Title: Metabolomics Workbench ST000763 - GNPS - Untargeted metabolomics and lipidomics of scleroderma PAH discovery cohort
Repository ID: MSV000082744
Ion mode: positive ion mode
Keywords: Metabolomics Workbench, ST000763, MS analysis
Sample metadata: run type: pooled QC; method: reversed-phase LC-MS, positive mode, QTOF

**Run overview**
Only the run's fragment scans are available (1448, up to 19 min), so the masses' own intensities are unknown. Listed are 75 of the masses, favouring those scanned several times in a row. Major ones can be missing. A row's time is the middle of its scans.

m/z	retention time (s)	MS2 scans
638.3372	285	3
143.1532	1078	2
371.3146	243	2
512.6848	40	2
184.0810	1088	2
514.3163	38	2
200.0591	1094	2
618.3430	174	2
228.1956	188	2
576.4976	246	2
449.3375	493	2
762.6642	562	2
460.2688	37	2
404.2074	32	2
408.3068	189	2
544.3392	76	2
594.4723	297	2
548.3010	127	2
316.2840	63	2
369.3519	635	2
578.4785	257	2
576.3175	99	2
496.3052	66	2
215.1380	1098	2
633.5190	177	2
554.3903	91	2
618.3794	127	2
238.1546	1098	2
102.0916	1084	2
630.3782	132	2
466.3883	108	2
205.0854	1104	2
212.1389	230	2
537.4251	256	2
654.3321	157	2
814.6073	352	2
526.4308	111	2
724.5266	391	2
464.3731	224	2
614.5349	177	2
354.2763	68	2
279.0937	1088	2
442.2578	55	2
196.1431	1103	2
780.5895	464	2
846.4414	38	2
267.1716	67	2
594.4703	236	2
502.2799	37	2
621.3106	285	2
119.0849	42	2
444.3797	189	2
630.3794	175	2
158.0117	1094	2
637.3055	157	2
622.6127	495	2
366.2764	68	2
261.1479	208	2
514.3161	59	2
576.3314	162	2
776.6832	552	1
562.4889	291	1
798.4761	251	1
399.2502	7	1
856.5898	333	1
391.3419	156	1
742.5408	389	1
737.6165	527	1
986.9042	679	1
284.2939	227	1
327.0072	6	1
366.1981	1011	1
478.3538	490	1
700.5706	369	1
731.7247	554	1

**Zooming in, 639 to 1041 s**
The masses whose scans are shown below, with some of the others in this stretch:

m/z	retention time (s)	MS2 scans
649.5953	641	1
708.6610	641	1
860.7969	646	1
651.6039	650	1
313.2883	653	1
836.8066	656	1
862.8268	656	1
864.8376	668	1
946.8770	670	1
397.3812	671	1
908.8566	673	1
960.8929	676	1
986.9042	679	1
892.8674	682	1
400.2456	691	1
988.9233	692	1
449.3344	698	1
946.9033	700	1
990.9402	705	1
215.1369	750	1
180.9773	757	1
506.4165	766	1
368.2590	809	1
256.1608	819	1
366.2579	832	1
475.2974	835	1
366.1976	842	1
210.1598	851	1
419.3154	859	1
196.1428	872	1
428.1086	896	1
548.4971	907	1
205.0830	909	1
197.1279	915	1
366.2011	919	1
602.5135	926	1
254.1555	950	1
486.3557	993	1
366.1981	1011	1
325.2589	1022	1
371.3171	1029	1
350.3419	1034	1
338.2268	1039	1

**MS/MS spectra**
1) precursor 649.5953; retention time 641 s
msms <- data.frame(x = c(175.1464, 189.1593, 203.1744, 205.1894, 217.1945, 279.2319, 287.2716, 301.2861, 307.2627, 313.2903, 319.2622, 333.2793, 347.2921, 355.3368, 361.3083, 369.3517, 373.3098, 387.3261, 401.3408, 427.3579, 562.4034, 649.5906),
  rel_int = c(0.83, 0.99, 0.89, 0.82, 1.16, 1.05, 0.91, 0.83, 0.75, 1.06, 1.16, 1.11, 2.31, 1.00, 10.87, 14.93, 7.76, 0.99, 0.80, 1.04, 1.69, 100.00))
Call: A weak lead: CE 18:2, C45H76O2, [M+H]+. Confidence 0.56.
Peak formulas, by exact mass: m/z 649.5906 C45H77O2+ precursor | m/z 427.3579 C29H47O2+ | m/z 401.3408 C27H45O2+ | m/z 387.3261 C26H43O2+ | m/z 373.3098 C25H41O2+ | m/z 369.3517 C27H45+ | m/z 361.3083 C24H41O2+ | m/z 355.3368 C26H43+ | m/z 347.2921 C23H39O2+ | m/z 333.2793 C22H37O2+ | m/z 319.2622 C21H35O2+ | m/z 313.2903 C23H37+ | m/z 307.2627 C20H35O2+ | m/z 287.2716 C21H35+ | m/z 279.2319 C18H31O2+ | m/z 217.1945 C16H25+

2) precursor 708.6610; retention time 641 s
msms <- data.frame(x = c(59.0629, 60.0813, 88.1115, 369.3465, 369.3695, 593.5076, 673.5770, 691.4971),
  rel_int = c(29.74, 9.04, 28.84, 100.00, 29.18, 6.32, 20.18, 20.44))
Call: Tentative composition C48H86NO2+. A better scan would help confirm this.

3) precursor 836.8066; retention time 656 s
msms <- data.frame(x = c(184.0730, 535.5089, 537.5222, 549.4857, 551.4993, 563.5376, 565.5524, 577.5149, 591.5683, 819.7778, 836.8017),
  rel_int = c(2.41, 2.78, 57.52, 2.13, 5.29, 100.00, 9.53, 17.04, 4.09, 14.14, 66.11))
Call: Tentative composition C53H106NO5+.
Peak formulas, by exact mass: m/z 836.8017 C53H106NO5+ precursor | m/z 819.7778 C53H103O5+ (loss of NH3) | m/z 591.5683 C39H75O3+ | m/z 565.5524 C37H73O3+ | m/z 563.5376 C37H71O3+ | m/z 551.4993 C35H67O4+ | m/z 537.5222 C35H69O3+

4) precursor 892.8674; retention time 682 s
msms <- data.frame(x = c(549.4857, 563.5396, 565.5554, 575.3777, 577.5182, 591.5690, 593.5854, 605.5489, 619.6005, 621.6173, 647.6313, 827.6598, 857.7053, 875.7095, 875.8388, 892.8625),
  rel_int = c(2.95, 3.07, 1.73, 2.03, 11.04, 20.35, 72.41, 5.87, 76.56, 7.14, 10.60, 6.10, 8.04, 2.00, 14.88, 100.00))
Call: Tentative composition C57H114NO5+.
Peak formulas, by exact mass: m/z 892.8625 C57H114NO5+ precursor | m/z 875.8388 C57H111O5+ (loss of NH3) | m/z 647.6313 C43H83O3+ | m/z 621.6173 C41H81O3+ | m/z 619.6005 C41H79O3+ | m/z 593.5854 C39H77O3+ | m/z 591.5690 C39H75O3+ | m/z 563.5396 C37H71O3+

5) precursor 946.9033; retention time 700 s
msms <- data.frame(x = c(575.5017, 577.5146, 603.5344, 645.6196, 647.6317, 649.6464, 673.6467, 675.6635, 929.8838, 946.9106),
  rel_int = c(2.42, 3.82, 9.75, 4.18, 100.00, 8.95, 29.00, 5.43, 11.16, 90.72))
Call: Tentative composition C61H118NO5+.

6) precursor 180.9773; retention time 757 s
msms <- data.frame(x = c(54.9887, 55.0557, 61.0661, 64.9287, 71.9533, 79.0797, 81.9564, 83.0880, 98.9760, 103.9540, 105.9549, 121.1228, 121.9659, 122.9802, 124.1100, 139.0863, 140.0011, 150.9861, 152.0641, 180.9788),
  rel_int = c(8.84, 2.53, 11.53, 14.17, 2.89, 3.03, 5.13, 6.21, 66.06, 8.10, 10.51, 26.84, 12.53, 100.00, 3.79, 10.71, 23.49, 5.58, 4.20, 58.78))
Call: Likely inorganic or metal-containing ion. Confidence 0.80.

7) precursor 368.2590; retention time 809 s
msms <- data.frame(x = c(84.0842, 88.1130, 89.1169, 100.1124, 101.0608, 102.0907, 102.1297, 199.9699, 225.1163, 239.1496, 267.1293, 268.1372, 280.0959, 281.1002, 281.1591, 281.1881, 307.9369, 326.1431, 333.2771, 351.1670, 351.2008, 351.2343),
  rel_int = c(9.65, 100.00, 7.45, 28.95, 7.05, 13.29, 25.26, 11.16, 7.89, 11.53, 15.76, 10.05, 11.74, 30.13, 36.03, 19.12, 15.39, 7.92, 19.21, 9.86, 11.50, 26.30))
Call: Neutral losses: NH3 to 351.2343. Low-mass fragments fit 101.0608 C5H9O2+, 100.1124 C6H14N+, 88.1130 C5H14N+. No formula scored well. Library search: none.

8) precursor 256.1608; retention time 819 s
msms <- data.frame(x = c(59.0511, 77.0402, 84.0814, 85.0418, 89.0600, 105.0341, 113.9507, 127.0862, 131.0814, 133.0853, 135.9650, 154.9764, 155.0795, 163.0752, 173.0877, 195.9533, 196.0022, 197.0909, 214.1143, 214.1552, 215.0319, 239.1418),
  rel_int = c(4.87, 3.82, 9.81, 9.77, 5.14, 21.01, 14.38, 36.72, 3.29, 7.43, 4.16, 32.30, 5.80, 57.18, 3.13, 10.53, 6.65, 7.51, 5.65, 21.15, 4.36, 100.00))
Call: No formula scored well. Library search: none.

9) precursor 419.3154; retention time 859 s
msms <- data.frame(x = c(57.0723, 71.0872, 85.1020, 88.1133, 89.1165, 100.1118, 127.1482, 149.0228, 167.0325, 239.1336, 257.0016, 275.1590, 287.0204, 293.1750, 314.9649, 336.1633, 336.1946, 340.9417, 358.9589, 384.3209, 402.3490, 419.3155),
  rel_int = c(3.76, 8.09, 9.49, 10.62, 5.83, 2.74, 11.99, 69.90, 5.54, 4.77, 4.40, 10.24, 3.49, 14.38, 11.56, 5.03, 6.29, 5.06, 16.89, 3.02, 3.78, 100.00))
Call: Likely formula C26H42O4 ([M+H]+, ion C26H43O4+). Confidence 0.90. Likely class: Benzene and substituted derivatives.
Peak formulas, by exact mass: m/z 419.3155 C26H43O4+ precursor | m/z 293.1750 C17H25O4+ | m/z 149.0228 C8H5O3+ | m/z 127.1482 C9H19+ | m/z 85.1020 C6H13+
Ranked candidates for C26H42O4 [M+H]+: Diisononyl phthalate, CC(C)CCCCCCOC(=O)c1ccccc1C(=O)OCCCCCCC(C)C (11%) | CCCCC(C)CCCOC(=O)c1ccccc1C(=O)OCCCCCCC(C)C (7%) | bis(4,5-dimethylheptyl) benzene-1,2-dicarboxylate, CCC(C)C(C)CCCOC(=O)c1ccccc1C(=O)OCCCC(C)C(C)CC (7%) | bis(3,4,4-trimethylhexyl) benzene-1,2-dicarboxylate, CCC(C)(C)C(C)CCOC(=O)c1ccccc1C(=O)OCCC(C)C(C)(C)CC (5%) | CCCCC(C)CCCOC(=O)c1ccccc1C(=O)OCCC(CC)CCCC (3%) | something else (67%)

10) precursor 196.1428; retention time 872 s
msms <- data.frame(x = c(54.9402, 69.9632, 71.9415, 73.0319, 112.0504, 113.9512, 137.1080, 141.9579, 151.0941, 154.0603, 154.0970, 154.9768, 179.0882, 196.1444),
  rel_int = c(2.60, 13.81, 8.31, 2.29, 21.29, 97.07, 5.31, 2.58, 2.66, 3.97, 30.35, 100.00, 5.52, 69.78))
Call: Neutral losses: C3H6 to 154.0970. Low-mass fragments fit 154.0970 C7H12N3O+. No formula scored well. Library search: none.

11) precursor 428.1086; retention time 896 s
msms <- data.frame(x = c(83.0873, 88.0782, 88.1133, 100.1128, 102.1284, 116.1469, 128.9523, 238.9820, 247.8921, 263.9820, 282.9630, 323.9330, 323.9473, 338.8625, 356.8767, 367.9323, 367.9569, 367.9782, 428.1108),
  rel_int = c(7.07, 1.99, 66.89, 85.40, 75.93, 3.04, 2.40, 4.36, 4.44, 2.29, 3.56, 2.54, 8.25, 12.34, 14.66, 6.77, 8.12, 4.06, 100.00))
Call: Low-mass fragments fit 102.1284 C6H16N+, 100.1128 C6H14N+. No formula scored well. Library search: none.

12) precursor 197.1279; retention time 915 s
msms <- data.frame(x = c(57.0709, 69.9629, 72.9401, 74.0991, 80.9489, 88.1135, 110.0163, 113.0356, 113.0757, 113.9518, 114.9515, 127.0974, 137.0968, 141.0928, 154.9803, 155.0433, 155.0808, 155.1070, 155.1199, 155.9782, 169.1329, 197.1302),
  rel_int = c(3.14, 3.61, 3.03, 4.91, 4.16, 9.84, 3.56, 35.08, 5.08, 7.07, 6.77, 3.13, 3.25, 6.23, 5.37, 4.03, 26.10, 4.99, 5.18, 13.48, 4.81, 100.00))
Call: Neutral losses: CO to 169.1329, C3H6 to 155.0808. Low-mass fragments fit 155.1070 C9H15O2+, 137.0968 C9H13O+, 127.0974 C5H11N4+, 57.0709 C4H9+. No formula scored well. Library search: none.

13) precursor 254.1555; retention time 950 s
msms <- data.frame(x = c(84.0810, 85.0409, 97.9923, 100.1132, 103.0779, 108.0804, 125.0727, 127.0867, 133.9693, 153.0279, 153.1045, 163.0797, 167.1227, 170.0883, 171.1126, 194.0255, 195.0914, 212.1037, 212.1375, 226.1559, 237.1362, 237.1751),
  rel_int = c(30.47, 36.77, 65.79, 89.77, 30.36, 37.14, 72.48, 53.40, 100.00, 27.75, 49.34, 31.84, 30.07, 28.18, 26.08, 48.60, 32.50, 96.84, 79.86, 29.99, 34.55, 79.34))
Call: Low-mass fragments fit 108.0804 C7H10N+, 100.1132 C6H14N+, 84.0810 C5H10N+. Commonly read as 84.0810 (lysine or pipecolate immonium), though other structures fit. No formula scored well. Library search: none.

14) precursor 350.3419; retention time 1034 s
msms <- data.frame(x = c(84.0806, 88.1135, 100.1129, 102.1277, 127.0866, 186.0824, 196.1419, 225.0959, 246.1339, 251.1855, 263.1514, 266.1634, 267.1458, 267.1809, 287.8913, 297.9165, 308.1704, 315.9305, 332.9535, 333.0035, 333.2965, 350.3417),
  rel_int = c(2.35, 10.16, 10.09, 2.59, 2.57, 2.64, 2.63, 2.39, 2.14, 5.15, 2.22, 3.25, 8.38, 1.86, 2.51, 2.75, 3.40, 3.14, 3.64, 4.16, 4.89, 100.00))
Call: Tentative composition C23H44NO+.

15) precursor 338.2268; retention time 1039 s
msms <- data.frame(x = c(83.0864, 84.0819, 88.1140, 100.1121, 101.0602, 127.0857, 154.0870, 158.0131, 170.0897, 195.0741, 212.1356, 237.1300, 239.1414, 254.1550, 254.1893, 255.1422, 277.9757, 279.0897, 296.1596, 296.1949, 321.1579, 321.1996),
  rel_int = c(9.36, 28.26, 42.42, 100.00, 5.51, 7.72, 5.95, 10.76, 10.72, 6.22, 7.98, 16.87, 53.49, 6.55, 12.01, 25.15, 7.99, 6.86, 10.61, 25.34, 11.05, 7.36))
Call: Low-mass fragments fit 101.0602 C5H9O2+, 100.1121 C6H14N+, 83.0864 C6H11+. No formula scored well. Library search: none.

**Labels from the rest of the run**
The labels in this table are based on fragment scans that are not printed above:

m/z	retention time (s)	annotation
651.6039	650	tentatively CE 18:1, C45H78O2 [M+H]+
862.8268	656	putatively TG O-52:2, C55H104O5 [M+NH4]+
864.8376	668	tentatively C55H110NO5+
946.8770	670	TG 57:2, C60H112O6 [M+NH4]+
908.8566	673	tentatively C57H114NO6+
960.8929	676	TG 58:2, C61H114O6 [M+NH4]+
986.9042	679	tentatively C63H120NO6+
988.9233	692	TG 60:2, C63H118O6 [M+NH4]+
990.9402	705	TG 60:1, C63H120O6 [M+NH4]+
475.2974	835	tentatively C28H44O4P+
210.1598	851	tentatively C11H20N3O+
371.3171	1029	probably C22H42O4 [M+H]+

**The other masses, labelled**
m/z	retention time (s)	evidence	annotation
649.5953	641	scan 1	tentatively CE 18:2, C45H76O2 [M+H]+
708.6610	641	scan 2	tentatively C48H86NO2+
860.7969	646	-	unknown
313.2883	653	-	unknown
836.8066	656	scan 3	tentatively C53H106NO5+
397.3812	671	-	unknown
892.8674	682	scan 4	tentatively C57H114NO5+
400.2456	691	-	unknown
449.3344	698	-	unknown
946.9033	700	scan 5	perhaps an isotope peak of C61H118NO5+
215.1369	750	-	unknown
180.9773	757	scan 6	probably an inorganic or metal-containing ion
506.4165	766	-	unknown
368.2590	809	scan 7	unknown
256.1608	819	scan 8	unknown
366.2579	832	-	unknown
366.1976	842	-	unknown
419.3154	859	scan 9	probably C26H42O4 [M+H]+
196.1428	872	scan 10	unknown
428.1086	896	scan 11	unknown
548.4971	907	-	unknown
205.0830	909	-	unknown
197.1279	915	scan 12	unknown
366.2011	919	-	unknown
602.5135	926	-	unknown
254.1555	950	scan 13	unknown
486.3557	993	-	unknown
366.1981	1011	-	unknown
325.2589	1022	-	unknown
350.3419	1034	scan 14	tentatively C23H44NO+
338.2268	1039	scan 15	unknown